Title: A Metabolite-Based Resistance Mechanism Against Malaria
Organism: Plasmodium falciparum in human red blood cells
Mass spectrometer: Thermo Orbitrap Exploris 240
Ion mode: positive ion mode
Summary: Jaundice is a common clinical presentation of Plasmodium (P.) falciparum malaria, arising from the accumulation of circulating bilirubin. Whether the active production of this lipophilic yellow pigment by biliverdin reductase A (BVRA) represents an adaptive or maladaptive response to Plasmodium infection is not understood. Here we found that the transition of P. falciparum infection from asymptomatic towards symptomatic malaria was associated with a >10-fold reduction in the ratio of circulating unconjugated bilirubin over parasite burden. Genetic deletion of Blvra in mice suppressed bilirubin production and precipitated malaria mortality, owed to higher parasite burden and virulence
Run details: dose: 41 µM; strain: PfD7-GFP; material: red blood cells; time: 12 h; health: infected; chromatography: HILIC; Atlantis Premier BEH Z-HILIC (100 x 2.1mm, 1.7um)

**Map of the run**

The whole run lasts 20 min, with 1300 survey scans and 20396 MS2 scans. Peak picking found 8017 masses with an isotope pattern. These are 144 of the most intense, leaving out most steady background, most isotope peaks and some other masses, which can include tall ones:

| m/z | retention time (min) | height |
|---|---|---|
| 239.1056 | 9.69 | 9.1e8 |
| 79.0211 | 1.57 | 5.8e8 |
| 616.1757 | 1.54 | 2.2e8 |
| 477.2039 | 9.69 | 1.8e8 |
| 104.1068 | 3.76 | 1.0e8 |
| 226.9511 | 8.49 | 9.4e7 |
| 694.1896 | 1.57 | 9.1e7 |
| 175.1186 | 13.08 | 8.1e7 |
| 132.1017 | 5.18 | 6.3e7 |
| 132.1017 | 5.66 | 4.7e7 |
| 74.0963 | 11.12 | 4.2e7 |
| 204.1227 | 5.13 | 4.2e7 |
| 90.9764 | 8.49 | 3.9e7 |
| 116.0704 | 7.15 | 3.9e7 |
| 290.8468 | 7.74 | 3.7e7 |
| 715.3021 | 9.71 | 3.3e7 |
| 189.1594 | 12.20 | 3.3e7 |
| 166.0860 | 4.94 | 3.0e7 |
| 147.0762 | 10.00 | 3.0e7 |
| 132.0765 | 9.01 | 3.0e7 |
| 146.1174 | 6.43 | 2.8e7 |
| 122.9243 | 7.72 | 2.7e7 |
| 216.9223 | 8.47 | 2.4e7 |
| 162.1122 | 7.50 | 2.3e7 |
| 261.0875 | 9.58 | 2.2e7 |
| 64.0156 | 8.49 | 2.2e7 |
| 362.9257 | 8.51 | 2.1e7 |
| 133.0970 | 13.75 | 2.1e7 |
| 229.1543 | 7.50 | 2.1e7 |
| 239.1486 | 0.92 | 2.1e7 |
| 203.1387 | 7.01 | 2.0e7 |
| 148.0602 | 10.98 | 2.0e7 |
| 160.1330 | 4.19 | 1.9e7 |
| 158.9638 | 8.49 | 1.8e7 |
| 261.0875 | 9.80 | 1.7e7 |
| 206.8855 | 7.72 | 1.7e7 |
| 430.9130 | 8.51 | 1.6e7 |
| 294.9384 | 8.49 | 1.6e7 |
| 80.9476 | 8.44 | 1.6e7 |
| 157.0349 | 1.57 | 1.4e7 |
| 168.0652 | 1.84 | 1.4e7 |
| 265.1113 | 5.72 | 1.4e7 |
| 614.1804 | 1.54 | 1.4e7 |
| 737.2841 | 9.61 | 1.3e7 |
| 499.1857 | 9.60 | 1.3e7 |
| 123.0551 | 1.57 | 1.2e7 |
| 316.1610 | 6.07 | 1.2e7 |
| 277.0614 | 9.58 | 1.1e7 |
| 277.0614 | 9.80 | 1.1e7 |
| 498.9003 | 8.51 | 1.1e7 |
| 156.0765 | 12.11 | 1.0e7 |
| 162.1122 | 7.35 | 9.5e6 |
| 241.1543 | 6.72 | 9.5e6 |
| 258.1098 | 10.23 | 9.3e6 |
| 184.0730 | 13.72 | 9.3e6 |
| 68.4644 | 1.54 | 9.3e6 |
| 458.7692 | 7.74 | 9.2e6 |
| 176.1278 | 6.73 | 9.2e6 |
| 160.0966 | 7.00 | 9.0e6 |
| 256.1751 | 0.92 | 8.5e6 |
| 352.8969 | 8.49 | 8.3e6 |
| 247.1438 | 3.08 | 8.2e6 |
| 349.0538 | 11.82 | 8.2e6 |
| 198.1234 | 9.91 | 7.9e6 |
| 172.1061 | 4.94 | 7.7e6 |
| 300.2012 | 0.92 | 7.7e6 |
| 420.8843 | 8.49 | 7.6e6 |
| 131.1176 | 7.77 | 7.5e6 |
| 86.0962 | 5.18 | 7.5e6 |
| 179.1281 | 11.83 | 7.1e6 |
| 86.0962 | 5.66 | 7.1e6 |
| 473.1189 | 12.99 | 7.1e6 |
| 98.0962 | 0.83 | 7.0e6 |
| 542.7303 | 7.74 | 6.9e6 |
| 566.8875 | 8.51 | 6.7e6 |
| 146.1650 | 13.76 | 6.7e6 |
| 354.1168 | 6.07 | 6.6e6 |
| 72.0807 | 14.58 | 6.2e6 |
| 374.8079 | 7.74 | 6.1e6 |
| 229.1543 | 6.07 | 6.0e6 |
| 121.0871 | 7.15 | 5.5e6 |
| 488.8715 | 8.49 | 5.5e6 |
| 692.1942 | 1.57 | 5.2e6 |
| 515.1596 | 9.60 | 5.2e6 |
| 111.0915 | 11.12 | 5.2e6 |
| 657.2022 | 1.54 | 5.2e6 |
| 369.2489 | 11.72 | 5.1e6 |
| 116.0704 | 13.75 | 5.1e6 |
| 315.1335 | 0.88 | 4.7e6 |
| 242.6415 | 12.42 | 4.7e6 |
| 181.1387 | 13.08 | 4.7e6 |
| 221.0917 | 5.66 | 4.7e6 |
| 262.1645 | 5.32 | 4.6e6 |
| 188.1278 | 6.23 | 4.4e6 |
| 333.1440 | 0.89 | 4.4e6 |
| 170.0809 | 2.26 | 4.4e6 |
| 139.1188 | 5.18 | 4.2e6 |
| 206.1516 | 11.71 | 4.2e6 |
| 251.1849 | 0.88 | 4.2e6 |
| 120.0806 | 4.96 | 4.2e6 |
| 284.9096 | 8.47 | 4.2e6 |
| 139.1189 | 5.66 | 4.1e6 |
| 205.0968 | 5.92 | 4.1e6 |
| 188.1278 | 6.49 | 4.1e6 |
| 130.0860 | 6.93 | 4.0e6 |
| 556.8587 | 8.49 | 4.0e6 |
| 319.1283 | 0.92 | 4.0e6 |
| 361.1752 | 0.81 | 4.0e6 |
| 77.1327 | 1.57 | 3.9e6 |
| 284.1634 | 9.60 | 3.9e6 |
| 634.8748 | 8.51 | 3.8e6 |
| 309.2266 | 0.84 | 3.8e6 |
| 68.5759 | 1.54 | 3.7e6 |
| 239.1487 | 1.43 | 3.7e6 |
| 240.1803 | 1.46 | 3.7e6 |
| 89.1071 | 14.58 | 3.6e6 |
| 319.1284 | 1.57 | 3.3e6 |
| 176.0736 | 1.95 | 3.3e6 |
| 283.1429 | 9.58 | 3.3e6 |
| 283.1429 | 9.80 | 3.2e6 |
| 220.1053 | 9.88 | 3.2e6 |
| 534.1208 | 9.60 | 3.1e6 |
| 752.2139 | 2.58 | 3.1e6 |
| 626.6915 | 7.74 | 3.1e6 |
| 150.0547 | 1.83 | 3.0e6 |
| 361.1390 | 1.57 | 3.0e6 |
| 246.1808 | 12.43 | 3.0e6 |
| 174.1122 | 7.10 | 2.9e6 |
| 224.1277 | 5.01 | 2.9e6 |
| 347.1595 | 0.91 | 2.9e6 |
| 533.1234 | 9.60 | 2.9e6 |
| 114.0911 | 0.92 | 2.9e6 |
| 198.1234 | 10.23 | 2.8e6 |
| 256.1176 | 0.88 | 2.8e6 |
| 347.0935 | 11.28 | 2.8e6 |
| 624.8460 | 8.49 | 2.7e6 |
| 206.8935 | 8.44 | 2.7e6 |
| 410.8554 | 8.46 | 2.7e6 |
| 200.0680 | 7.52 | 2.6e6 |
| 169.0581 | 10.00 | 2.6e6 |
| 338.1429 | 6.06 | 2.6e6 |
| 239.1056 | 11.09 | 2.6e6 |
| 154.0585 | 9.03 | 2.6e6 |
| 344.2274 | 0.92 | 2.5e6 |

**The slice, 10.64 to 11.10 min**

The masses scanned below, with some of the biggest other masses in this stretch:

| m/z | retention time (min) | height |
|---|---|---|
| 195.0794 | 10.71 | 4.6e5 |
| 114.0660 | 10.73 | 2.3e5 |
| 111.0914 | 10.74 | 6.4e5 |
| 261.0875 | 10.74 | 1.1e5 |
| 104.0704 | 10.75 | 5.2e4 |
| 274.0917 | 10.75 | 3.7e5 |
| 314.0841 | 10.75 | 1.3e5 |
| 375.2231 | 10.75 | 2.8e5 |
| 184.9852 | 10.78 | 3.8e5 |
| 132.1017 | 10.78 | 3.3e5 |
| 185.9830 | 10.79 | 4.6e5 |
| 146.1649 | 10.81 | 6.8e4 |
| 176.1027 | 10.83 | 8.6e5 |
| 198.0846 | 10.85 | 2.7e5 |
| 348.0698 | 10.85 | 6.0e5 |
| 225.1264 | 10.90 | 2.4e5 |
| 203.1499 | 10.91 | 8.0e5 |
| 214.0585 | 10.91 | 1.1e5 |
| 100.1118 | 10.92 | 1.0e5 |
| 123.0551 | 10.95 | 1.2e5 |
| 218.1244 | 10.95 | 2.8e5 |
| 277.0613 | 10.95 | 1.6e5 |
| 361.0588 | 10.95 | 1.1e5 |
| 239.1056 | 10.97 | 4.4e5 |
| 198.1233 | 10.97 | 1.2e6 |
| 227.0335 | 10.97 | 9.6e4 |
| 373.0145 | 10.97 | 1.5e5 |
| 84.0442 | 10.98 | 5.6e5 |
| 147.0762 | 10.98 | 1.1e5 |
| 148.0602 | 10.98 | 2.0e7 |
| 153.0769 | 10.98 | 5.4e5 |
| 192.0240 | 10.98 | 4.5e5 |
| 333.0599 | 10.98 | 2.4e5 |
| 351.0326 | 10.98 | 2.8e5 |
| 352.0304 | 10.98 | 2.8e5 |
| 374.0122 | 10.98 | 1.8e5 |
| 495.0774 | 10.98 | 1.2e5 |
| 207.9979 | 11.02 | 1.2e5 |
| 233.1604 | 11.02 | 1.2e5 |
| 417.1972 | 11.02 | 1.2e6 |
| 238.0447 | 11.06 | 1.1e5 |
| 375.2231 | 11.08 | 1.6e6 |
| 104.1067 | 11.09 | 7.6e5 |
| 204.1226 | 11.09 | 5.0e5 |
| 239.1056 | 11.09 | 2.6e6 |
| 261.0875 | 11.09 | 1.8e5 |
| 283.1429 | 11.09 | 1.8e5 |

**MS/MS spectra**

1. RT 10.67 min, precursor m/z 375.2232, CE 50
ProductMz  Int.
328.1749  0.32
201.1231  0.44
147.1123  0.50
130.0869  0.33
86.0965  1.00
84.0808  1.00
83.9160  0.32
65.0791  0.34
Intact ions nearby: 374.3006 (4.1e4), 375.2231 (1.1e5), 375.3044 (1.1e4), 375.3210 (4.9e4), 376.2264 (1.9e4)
Likely formula C16H30N4O6 ([M+H]+, ion C16H31N4O6+).
Peak formulas, by exact mass:
84.0808 = C5H10N+
86.0965 = C5H12N+
130.0869 = C6H12NO2+
147.1123 = C6H15N2O2+
201.1231 = C9H17N2O3+
Candidates for C16H30N4O6 [M+H]+, with the chance of each:
aspartylleucyllysine, CC(C)CC(NC(=O)C(N)CC(=O)O)C(=O)NC(CCCCN)C(=O)O: 0.10
aspartylisoleucyllysine, CCC(C)C(NC(=O)C(N)CC(=O)O)C(=O)NC(CCCCN)C(=O)O: 0.09
none of these: 0.81

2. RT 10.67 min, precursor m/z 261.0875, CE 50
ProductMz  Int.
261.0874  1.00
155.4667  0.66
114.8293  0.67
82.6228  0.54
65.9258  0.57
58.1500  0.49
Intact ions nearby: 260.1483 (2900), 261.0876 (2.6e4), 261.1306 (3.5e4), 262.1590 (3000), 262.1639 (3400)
Composition C8H18N2NaO4S+; not identified further. This ion alone may not settle the call. Much of the strong signal is not assigned to this ion. The spectrum may be mixed.

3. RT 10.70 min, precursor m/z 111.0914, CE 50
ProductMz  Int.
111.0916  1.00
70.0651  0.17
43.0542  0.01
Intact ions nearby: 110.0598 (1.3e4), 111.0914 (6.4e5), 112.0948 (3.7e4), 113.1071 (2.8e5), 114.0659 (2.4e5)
Composition C6H11N2+; not identified further. This scan alone may not settle the call.
Peak formulas, by exact mass:
43.0542 = C3H7+ (C3H4N2 lost)
70.0651 = C4H8N+ (C2H3N lost)
111.0916 = C6H11N2+ (precursor)

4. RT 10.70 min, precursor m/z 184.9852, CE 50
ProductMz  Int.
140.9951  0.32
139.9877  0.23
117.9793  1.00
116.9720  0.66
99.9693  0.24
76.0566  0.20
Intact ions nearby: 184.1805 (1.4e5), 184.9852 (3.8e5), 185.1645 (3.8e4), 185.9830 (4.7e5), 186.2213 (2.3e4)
Likely inorganic or metal-containing ion.

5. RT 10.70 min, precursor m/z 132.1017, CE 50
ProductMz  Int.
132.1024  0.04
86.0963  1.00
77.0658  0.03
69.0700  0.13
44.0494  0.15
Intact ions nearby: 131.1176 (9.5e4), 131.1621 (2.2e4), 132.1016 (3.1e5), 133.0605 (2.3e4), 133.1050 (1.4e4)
[M+H]+ of C6H13NO2; probably Leucine, CC(C)CC(N)C(=O)O or a near isomer.
Peak formulas, by exact mass:
44.0494 = C2H6N+ (C4H8O2 lost)
69.0700 = C5H9+ (CH5NO2 lost)
86.0963 = C5H12N+ (CH2O2 lost)
132.1024 = C6H14NO2+ (precursor)

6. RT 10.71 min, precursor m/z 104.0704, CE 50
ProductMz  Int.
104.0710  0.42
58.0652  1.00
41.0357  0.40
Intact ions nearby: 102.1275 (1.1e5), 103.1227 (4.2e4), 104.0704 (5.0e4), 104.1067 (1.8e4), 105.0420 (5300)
Composition C4H10NO2+; not identified further. This scan alone may not settle the call.
Peak formulas, by exact mass:
58.0652 = C3H8N+ (CH2O2 lost)
104.0710 = C4H10NO2+ (precursor)

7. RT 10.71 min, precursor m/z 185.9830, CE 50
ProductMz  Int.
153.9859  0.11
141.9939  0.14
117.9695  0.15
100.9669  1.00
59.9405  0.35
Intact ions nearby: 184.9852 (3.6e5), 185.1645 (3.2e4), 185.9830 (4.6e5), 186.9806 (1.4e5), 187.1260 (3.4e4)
Likely inorganic or metal-containing ion.

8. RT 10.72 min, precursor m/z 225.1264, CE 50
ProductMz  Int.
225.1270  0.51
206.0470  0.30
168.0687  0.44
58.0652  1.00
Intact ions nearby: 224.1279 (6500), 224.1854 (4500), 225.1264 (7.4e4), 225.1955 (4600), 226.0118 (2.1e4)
Likely formula C8H20N2O3S ([M+H]+, ion C8H21N2O3S+).
Peak formulas, by exact mass:
58.0652 = C3H8N+
168.0687 = C5H14NO3S+ (C3H7N lost)
225.1270 = C8H21N2O3S+ (precursor)

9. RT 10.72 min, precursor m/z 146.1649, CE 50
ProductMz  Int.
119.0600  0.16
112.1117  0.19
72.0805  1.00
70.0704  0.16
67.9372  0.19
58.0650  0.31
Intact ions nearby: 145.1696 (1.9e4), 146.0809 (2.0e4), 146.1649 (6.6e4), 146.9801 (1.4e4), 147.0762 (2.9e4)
[M+H]+ of C7H19N3; probably spermidine, NCCCCNCCCN or a near isomer. Class: Organonitrogen compounds.
Peak formulas, by exact mass:
58.0650 = C3H8N+ (C4H12N2 lost)
72.0805 = C4H10N+ (C3H10N2 lost)
Candidates for C7H19N3 [M+H]+, with the chance of each:
spermidine, NCCCCNCCCN: 0.47
none of these: 0.53

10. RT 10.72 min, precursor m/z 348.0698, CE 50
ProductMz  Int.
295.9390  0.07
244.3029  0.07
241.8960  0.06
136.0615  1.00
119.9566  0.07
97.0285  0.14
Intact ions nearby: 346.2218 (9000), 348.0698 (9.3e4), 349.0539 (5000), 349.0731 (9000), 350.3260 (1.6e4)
Tentatively adenosine 5'-monophosphate, Nc1ncnc2c1ncn2C1OC(COP(=O)(O)O)C(O)C1O (C10H14N5O7P, [M+H]+).
Peak formulas, by exact mass:
97.0285 = C5H5O2+
136.0615 = C5H6N5+
Candidates for C10H14N5O7P [M+H]+, with the chance of each:
adenosine 5'-monophosphate, Nc1ncnc2c1ncn2C1OC(COP(=O)(O)O)C(O)C1O: 0.61
2'-Adenylic acid, Nc1ncnc2c1ncn2C1OC(CO)C(O)C1OP(=O)(O)O: 0.08
3'-AMP, Nc1ncnc2c1ncn2C1OC(CO)C(OP(=O)(O)O)C1O: 0.05
N=c1ncn(C2OC(COP(=O)(O)O)C(O)C2O)c2nc[nH]c12: 0.04
none of these: 0.22

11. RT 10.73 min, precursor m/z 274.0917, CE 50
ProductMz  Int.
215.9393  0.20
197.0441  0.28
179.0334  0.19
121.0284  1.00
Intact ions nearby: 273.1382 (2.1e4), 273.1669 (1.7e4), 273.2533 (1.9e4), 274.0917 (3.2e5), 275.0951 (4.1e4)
Composition C11H16NO7+; not identified further.
Peak formulas, by exact mass:
121.0284 = C7H5O2+
179.0334 = C9H7O4+
197.0441 = C9H9O5+ (C2H7NO2 lost)

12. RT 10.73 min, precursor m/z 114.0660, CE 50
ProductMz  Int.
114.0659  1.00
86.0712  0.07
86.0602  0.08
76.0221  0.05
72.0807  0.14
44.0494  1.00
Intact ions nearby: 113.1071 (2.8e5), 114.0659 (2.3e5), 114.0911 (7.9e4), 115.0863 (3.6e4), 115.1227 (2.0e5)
Likely Creatinine, CN1CC(=O)NC1=N (C4H7N3O, [M+H]+).
Peak formulas, by exact mass:
44.0494 = C2H6N+ (C2H2N2O lost)
86.0712 = C3H8N3+ (CO lost)
114.0659 = C4H8N3O+ (precursor)
Candidates for C4H7N3O [M+H]+, with the chance of each:
Creatinine, CN1CC(=O)NC1=N: 0.87
none of these: 0.13

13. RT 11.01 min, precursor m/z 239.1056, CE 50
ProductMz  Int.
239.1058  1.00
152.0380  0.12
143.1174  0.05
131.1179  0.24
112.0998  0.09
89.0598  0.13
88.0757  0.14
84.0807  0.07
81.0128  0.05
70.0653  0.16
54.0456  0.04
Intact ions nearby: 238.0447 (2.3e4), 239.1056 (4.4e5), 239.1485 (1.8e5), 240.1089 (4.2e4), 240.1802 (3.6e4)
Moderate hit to 4-(2-Hydroxyethyl)-1-piperazineethanesulfonic acid, O=S(=O)([O-])CCN1CC[NH+](CCO)CC1; C8H18N2O4S as [M+H]+. The formula is firmer than the structure.
Peak formulas, by exact mass:
70.0653 = C4H8N+
84.0807 = C5H10N+
88.0757 = C4H10NO+
131.1179 = C6H15N2O+
143.1174 = C7H15N2O+ (CH4O3S lost)
152.0380 = C4H10NO3S+ (C4H9NO lost)
239.1058 = C8H19N2O4S+ (precursor)

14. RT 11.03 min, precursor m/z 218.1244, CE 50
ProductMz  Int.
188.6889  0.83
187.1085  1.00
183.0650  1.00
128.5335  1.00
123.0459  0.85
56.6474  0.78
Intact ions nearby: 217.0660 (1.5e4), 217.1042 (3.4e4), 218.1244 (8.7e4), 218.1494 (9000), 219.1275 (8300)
Composition C7H16N5O3+; not identified further. This scan alone may not settle the call. Much of the strong signal is not assigned to this ion.

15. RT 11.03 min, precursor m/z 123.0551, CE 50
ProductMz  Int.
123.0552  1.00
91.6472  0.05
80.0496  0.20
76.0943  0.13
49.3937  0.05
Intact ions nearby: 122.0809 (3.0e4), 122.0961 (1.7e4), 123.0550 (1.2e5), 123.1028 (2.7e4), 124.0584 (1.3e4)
Composition C6H7N2O+; not identified further. This scan alone may not settle the call.

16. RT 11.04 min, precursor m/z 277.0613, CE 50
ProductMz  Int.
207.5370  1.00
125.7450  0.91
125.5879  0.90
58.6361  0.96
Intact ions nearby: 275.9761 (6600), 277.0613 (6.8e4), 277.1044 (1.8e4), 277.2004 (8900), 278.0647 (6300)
Composition C8H18KN2O4S+; not identified further. This ion alone may not settle the call. Much of the strong signal is not assigned to this ion.

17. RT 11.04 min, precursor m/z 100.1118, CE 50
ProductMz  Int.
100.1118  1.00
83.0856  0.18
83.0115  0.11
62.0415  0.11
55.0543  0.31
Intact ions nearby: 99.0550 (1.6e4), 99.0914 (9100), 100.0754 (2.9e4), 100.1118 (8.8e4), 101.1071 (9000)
Composition C6H14N+; not identified further.
Peak formulas, by exact mass:
55.0543 = C4H7+ (C2H7N lost)
83.0856 = C6H11+ (NH3 lost)
100.1118 = C6H14N+ (precursor)

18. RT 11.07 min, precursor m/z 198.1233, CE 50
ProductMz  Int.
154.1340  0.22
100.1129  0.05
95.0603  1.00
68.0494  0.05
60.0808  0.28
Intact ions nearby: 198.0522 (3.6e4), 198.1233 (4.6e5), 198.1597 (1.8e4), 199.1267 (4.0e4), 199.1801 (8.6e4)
Composition C9H16N3O2+; not identified further.
Peak formulas, by exact mass:
60.0808 = C3H10N+
68.0494 = C4H6N+
95.0603 = C5H7N2+
100.1129 = C6H14N+ (C3H2N2O2 lost)
154.1340 = C8H16N3+ (CO2 lost)

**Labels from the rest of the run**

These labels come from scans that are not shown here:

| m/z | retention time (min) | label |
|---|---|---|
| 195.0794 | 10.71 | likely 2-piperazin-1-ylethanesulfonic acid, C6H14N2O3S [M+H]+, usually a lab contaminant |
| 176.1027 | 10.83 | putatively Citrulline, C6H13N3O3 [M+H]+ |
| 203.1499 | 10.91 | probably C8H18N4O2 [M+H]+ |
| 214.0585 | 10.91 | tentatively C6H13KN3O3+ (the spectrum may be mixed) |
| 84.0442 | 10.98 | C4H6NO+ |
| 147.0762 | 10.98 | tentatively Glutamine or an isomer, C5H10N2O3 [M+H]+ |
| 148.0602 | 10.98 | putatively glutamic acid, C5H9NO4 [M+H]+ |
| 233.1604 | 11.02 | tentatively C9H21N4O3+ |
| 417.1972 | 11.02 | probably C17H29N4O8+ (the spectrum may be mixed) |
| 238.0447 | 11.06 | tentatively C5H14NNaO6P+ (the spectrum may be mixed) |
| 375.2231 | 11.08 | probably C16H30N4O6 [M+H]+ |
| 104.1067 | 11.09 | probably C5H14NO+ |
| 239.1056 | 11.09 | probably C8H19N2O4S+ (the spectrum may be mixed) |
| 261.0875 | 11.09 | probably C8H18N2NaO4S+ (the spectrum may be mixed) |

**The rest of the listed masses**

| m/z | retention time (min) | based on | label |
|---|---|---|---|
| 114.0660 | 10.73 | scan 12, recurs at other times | likely Creatinine, C4H7N3O [M+H]+ (perhaps background, or a peak's tail) |
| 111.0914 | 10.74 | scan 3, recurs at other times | probably C6H11N2+ (perhaps background, or a peak's tail) |
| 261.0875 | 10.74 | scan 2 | probably C8H18N2NaO4S+ (the spectrum may be mixed) |
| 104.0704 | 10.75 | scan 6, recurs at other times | probably C4H10NO2+ (perhaps background, or a peak's tail) |
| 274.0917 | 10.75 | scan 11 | C11H16NO7+ |
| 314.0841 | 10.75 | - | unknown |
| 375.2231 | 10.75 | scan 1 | probably C16H30N4O6 [M+H]+ |
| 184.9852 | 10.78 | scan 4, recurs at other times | probably an inorganic or metal-containing ion (perhaps background, or a peak's tail) |
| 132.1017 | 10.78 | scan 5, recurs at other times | likely Leucine or an isomer, C6H13NO2 [M+H]+ (perhaps background, or a peak's tail) |
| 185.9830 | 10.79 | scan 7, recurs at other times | probably an inorganic or metal-containing ion (perhaps background, or a peak's tail) |
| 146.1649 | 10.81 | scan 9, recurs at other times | likely spermidine or an isomer, C7H19N3 [M+H]+ (perhaps background, or a peak's tail) |
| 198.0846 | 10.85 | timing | probably [M+Na]+ of the molecule that gives 176.1027 (putatively Citrulline) |
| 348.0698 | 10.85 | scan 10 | tentatively adenosine 5'-monophosphate, C10H14N5O7P [M+H]+ |
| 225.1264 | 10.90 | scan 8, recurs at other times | probably C8H20N2O3S [M+H]+ (perhaps background, or a peak's tail) |
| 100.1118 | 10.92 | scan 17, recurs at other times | C6H14N+ (perhaps background, or a peak's tail) |
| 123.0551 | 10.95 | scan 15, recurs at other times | probably C6H7N2O+ (perhaps background, or a peak's tail) |
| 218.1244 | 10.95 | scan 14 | probably C7H16N5O3+ (the spectrum may be mixed) |
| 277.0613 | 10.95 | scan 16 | probably C8H18KN2O4S+ (the spectrum may be mixed) |
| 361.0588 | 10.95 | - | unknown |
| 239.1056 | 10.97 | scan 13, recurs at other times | tentatively 4-(2-Hydroxyethyl)-1-piperazineethanesulfonic acid or an isomer, C8H18N2O4S [M+H]+, usually a lab contaminant (perhaps background, or a peak's tail) |
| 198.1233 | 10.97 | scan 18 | C9H16N3O2+ |
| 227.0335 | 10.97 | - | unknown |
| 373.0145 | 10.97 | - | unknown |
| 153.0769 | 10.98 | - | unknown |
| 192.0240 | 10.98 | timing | probably [M+2Na-H]+ of the molecule that gives 148.0602 (putatively glutamic acid) |
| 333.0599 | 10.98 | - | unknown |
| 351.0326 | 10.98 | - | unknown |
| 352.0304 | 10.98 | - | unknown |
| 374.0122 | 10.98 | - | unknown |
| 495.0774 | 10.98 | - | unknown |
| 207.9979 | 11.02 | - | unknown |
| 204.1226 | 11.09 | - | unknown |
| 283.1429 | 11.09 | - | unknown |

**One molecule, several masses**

- At 10.83 min, 2 masses probably come from one molecule, putatively Citrulline (C6H13N3O3): 176.1027 [M+H]+ and 198.0846 [M+Na]+.
- At 10.98 min, 2 masses probably come from one molecule, putatively glutamic acid (C5H9NO4): 148.0602 [M+H]+ and 192.0240 [M+2Na-H]+.